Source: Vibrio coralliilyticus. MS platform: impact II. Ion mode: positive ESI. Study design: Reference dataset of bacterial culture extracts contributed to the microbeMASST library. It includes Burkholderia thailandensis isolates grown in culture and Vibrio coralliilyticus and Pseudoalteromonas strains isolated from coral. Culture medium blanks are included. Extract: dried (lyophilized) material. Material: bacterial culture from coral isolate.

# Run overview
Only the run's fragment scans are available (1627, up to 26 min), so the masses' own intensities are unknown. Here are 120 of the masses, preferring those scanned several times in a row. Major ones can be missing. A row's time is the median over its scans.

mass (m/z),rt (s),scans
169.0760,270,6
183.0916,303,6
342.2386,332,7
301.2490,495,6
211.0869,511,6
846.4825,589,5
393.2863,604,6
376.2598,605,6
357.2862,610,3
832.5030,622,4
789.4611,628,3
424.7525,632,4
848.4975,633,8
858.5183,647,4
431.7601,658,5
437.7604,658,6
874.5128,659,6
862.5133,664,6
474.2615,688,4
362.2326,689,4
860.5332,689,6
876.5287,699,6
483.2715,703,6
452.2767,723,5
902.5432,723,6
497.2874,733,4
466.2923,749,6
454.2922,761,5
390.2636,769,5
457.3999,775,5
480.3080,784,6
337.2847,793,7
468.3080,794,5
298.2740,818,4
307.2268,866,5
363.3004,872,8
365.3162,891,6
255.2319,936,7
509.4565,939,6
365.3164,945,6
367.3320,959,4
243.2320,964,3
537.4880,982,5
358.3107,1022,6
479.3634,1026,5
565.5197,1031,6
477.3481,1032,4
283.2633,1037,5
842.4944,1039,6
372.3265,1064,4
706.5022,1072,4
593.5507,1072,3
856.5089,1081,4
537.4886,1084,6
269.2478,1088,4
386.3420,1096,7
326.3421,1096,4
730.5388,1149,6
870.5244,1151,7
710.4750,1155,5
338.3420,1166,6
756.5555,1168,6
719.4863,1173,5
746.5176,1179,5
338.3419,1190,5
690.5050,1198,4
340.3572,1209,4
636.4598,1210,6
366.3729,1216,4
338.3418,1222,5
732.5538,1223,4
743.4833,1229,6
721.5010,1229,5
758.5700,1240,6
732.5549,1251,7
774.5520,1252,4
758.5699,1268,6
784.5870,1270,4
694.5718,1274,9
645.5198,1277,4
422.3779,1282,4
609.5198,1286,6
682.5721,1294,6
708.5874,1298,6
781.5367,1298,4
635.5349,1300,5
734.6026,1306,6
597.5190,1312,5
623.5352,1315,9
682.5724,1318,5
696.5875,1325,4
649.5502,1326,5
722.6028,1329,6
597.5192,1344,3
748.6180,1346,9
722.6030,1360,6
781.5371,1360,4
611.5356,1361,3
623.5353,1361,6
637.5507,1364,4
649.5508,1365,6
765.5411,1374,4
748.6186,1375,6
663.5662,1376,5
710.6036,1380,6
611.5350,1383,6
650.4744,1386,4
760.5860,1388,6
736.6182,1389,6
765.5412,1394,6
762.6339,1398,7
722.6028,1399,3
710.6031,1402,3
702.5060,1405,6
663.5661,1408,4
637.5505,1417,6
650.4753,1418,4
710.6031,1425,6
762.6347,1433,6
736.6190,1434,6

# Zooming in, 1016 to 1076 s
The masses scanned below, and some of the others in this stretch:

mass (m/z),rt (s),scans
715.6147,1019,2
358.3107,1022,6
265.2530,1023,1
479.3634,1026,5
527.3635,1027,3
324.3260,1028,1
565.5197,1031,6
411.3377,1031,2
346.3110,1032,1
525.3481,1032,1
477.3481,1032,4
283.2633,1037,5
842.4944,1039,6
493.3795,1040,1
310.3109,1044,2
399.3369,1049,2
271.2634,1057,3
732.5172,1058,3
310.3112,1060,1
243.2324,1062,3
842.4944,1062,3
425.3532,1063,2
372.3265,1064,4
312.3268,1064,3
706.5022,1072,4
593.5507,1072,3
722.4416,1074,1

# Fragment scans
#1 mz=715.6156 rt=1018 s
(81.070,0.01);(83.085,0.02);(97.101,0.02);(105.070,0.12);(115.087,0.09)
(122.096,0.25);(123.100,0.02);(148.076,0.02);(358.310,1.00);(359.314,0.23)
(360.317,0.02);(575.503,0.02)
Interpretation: The ion is C48H79N2O2+. Confidence 0.99.
Peaks: 358.310: C24H40NO+; 122.096: C8H12N+; 115.087: C5H11N2O+; 105.070: C8H9+

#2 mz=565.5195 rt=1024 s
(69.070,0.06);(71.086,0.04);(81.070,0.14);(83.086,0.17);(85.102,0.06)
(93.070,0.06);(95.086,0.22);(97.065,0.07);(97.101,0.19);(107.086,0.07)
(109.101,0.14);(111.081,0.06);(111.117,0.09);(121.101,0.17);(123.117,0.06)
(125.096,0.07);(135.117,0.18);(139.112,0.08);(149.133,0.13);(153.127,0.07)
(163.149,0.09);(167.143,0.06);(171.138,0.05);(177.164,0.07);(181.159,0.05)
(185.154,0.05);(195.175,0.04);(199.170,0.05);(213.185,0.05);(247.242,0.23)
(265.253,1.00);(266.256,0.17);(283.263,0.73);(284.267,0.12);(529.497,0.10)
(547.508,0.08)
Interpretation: The ion is C36H69O4+. Confidence 1.00. Likely class: Fatty Acyls.
Peaks: 547.508: C36H67O3+ loss of H2O; 529.497: C36H65O2+ loss of 2 H2O; 283.263: C18H35O2+; 265.253: C18H33O+; 247.242: C18H31+; 213.185: C13H25O2+; 199.170: C12H23O2+; 195.175: C13H23O+; 185.154: C11H21O2+; 181.159: C12H21O+; 177.164: C13H21+; 171.138: C10H19O2+; 167.143: C11H19O+; 163.149: C12H19+; 153.127: C10H17O+; 149.133: C11H17+; 139.112: C9H15O+; 135.117: C10H15+; 125.096: C8H13O+; 123.117: C9H15+; 121.101: C9H13+; 111.117: C8H15+; 111.081: C7H11O+; 109.101: C8H13+; 107.086: C8H11+; 97.101: C7H13+; 97.065: C6H9O+; 95.086: C7H11+; 93.070: C7H9+; 85.102: C6H13+; 83.086: C6H11+; 81.070: C6H9+; 71.086: C5H11+; 69.070: C5H9+

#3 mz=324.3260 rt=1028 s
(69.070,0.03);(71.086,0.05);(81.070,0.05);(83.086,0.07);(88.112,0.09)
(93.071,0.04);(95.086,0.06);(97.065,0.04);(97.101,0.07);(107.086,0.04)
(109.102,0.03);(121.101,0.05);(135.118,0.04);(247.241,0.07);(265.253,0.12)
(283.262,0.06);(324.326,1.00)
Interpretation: The ion is C21H42NO+. Confidence 1.00.
Peaks: 324.326: precursor; 265.253: C18H33O+ loss of C3H9N; 247.241: C18H31+; 121.101: C9H13+; 109.102: C8H13+; 107.086: C8H11+; 97.101: C7H13+; 97.065: C6H9O+; 95.086: C7H11+; 88.112: C5H14N+; 83.086: C6H11+; 81.070: C6H9+; 71.086: C5H11+; 69.070: C5H9+

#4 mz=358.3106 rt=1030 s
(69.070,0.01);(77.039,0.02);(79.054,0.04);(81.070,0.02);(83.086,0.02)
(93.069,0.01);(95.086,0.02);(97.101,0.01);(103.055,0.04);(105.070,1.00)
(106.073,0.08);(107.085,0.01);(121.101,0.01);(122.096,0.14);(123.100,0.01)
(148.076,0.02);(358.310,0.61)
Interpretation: Likely formula C24H39NO ([M+H]+, ion C24H40NO+). Confidence 0.95.
Peaks: 358.310: precursor; 122.096: C8H12N+; 105.070: C8H9+

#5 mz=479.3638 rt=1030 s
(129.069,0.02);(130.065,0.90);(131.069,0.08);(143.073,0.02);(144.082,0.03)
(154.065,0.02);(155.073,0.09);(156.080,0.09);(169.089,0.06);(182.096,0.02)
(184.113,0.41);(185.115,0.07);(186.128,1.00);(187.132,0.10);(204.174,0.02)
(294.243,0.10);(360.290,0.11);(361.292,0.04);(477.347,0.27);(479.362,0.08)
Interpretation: Formula candidates: C31H47N2O2+, score 0.69. The first would be C31H46N2O2 as [M+H]+. If C31H47N2O2+: peaks explained: 360.290 C23H38NO2+, 294.243 C18H32NO2+, 186.128 C13H16N+, 184.113 C13H14N+, 156.080 C11H10N+, 130.065 C9H8N+.

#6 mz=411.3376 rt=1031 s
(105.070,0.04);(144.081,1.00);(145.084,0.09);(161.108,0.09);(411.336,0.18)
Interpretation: Likely formula C27H42N2O ([M+H]+, ion C27H43N2O+). Confidence 0.99. Likely class: Indoles and derivatives.
Peaks: 411.336: precursor; 161.108: C10H13N2+; 144.081: C10H10N+; 105.070: C8H9+

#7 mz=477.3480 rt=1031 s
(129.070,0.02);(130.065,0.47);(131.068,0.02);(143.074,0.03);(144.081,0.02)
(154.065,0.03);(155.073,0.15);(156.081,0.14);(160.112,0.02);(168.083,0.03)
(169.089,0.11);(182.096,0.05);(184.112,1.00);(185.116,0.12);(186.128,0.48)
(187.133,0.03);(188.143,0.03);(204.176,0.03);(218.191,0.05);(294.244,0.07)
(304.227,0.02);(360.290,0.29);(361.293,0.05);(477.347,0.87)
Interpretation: Ion formula probably C31H45N2O2+. Confidence 0.61.
Peaks: 477.347: precursor; 360.290: C23H38NO2+ loss of C8H7N; 294.244: C18H32NO2+ loss of C13H13N; 218.191: C15H24N+; 186.128: C13H16N+; 184.112: C13H14N+; 182.096: C13H12N+; 169.089: C12H11N+•; 156.081: C11H10N+; 155.073: C11H9N+•; 130.065: C9H8N+

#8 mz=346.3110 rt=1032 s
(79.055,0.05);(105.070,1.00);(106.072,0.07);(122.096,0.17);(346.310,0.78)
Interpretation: Likely formula C23H39NO ([M+H]+, ion C23H40NO+). Confidence 1.00. Likely class: Fatty Acyls.
Peaks: 346.310: precursor; 122.096: C8H12N+; 105.070: C8H9+; 79.055: C6H7+

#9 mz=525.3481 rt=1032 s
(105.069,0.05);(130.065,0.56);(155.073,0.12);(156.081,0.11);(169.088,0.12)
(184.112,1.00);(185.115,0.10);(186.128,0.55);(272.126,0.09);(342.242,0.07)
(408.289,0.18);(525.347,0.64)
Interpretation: Small ions: 156.081 C11H10N+, 130.065 C9H8N+, 105.069 C8H9+. Possible markers: 130.065 (indole methylene).

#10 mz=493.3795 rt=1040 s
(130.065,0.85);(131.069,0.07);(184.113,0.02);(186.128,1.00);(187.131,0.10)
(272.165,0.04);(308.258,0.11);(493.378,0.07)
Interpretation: Ion formula probably C32H49N2O2+. Confidence 0.59.
Peaks: 493.378: precursor; 308.258: C19H34NO2+ loss of C13H15N; 186.128: C13H16N+; 130.065: C9H8N+

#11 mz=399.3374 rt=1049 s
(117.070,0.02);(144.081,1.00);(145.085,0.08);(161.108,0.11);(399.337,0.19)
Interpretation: Tentatively N-Palmitoyltryptamine, CCCCCCCCCCCCCCCC(=O)NCCc1c[nH]c2ccccc12 or a related isomer (C26H42N2O, [M+H]+). Confidence 0.53.
Peaks: 399.337: precursor; 161.108: C10H13N2+; 144.081: C10H10N+

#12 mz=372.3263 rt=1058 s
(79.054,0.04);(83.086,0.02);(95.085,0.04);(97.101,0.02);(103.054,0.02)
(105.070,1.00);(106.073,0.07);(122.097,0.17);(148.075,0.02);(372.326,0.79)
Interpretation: Likely formula C25H41NO ([M+H]+, ion C25H42NO+). Confidence 0.97.
Peaks: 372.326: precursor; 122.097: C8H12N+; 105.070: C8H9+

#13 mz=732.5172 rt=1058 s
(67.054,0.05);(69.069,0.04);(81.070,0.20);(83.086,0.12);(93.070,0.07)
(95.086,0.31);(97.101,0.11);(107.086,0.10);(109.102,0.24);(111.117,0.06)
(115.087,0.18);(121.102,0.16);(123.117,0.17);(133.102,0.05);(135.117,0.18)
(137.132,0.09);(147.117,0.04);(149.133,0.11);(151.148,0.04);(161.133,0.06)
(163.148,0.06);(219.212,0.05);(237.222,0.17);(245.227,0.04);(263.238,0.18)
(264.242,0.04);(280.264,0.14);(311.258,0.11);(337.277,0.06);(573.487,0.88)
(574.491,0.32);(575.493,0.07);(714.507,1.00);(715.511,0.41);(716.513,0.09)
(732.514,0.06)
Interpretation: Formula candidates: C41H70N3O8+, score 0.47. Precursor loses H2O to 714.507. Small ions: 163.148 C12H19+, 149.133 C11H17+, 137.132 C10H17+, 135.117 C10H15+, 123.117 C9H15+, 115.087 C5H11N2O+, 111.117 C8H15+, 109.102 C8H13+, 97.101 C7H13+, 95.086 C7H11+, 93.070 C7H9+, 81.070 C6H9+, 67.054 C5H7+.

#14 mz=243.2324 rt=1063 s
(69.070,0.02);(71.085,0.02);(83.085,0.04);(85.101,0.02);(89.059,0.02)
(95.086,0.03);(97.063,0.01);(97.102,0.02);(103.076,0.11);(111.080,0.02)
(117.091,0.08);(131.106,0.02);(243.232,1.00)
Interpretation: [M+H]+ of C15H30O2; probably Methyl tetradecanoate, CCCCCCCCCCCCCC(=O)OC or a near isomer. Confidence 0.71. Likely class: Fatty Acyls.
Peaks: 243.232: precursor; 117.091: C6H13O2+ loss of C9H18; 111.080: C7H11O+; 103.076: C5H11O2+ loss of C10H20; 97.102: C7H13+ loss of C8H18O2; 95.086: C7H11+; 85.101: C6H13+ loss of C9H18O2; 83.085: C6H11+ loss of C9H20O2; 71.085: C5H11+ loss of C10H20O2; 69.070: C5H9+ loss of C10H22O2

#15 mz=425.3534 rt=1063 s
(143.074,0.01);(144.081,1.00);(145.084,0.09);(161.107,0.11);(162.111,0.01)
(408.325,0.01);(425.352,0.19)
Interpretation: Tentatively the lipid FA 18:1 amide of tryptamine (C28H44N2O, [M+H]+). Confidence 0.53.
Peaks: 425.352: precursor; 161.107: C10H13N2+; 144.081: C10H10N+

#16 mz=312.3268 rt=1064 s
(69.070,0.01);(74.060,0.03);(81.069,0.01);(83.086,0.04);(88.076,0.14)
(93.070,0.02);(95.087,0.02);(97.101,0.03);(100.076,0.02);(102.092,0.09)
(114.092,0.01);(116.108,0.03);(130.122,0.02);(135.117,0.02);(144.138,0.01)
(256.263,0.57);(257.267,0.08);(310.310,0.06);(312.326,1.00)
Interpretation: Likely formula C20H41NO ([M+H]+, ion C20H42NO+). Confidence 0.97.
Possible structures for C20H41NO [M+H]+ (probability): Palmitamide, N-isobutyl-, CCCCCCCCCCCCCCCC(=O)NCC(C)C, p=0.09; N-butylhexadecanamide, CCCCCCCCCCCCCCCC(=O)NCCCC, p=0.08; other, p=0.83
Peaks: 312.326: precursor; 256.263: C16H34NO+ loss of C4H8; 102.092: C5H12NO+; 97.101: C7H13+; 88.076: C4H10NO+; 83.086: C6H11+; 74.060: C3H8NO+

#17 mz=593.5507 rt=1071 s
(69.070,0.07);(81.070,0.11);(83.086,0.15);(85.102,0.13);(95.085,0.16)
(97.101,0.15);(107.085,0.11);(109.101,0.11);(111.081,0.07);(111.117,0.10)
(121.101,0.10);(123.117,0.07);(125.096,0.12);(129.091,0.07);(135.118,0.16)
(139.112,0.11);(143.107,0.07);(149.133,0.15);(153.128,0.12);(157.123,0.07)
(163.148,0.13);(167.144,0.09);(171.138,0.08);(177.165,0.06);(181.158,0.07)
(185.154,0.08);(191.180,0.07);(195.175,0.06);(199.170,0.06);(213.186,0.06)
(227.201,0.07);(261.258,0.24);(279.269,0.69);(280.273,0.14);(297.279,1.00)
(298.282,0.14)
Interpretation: The ion is C38H73O4+. Confidence 0.98.
Peaks: 297.279: C19H37O2+; 279.269: C19H35O+; 261.258: C19H33+; 227.201: C14H27O2+; 213.186: C13H25O2+; 199.170: C12H23O2+; 195.175: C13H23O+; 191.180: C14H23+; 185.154: C11H21O2+; 181.158: C12H21O+; 177.165: C13H21+; 171.138: C10H19O2+; 167.144: C11H19O+; 163.148: C12H19+; 157.123: C9H17O2+; 153.128: C10H17O+; 149.133: C11H17+; 143.107: C8H15O2+; 139.112: C9H15O+; 135.118: C10H15+; 129.091: C7H13O2+; 125.096: C8H13O+; 123.117: C9H15+; 121.101: C9H13+; 111.117: C8H15+; 111.081: C7H11O+; 109.101: C8H13+; 107.085: C8H11+; 97.101: C7H13+; 95.085: C7H11+; 85.102: C6H13+; 83.086: C6H11+; 81.070: C6H9+; 69.070: C5H9+

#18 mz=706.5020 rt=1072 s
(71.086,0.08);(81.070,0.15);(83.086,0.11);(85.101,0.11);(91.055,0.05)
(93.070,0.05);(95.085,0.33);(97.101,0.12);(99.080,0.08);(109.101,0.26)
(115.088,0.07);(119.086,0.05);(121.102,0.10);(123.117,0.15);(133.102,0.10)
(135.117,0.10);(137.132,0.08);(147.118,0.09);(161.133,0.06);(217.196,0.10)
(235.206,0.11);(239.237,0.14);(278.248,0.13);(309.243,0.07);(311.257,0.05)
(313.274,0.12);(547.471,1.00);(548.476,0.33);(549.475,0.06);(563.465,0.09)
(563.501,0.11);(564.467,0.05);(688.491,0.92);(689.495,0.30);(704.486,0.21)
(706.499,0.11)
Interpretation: Precursor loses H2O to 688.491. Small ions: 137.132 C10H17+, 135.117 C10H15+, 133.102 C10H13+, 123.117 C9H15+, 109.101 C8H13+, 99.080 C6H11O+, 97.101 C7H13+, 95.085 C7H11+, 91.055 C7H7+, 85.101 C6H13+, 83.086 C6H11+, 81.070 C6H9+, 71.086 C5H11+.

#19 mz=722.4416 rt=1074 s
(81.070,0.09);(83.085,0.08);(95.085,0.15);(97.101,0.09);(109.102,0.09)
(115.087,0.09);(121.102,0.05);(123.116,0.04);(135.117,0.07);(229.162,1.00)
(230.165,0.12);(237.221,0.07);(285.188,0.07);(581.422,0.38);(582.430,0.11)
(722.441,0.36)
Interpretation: Precursor loses C2H8NO4P to 581.422. Small ions: 135.117 C10H15+, 121.102 C9H13+, 115.087 C5H11N2O+, 109.102 C8H13+, 97.101 C7H13+, 95.085 C7H11+, 83.085 C6H11+, 81.070 C6H9+.

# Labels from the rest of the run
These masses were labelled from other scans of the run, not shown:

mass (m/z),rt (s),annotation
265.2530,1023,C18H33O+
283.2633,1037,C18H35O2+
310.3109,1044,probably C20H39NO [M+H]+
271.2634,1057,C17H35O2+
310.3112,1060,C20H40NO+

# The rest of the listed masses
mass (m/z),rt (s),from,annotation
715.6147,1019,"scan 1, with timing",probably [2M+H]+ of the molecule that gives 358.3107 (C24H39NO)
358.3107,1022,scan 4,probably C24H39NO [M+H]+
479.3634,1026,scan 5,unassigned
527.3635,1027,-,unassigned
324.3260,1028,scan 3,C21H42NO+
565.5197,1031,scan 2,C36H69O4+
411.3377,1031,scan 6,probably C27H42N2O [M+H]+
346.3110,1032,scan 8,probably C23H39NO [M+H]+
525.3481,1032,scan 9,unassigned
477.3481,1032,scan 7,tentatively C31H45N2O2+
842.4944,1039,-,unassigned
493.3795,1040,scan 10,tentatively C32H49N2O2+
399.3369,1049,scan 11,"tentatively N-Palmitoyltryptamine or an isomer, C26H42N2O [M+H]+"
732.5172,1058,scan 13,unassigned
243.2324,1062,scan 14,"likely Methyl tetradecanoate or an isomer, C15H30O2 [M+H]+"
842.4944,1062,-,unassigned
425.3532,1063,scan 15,"tentatively FA 18:1 amide of tryptamine, C28H44N2O [M+H]+"
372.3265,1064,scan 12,probably C25H41NO [M+H]+
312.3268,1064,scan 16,probably C20H41NO [M+H]+
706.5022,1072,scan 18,unassigned
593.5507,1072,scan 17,C38H73O4+
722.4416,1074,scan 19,unassigned

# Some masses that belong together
- At 1022 s, 2 masses probably come from one molecule, C24H39NO: 358.3107 [M+H]+ and 715.6147 [2M+H]+.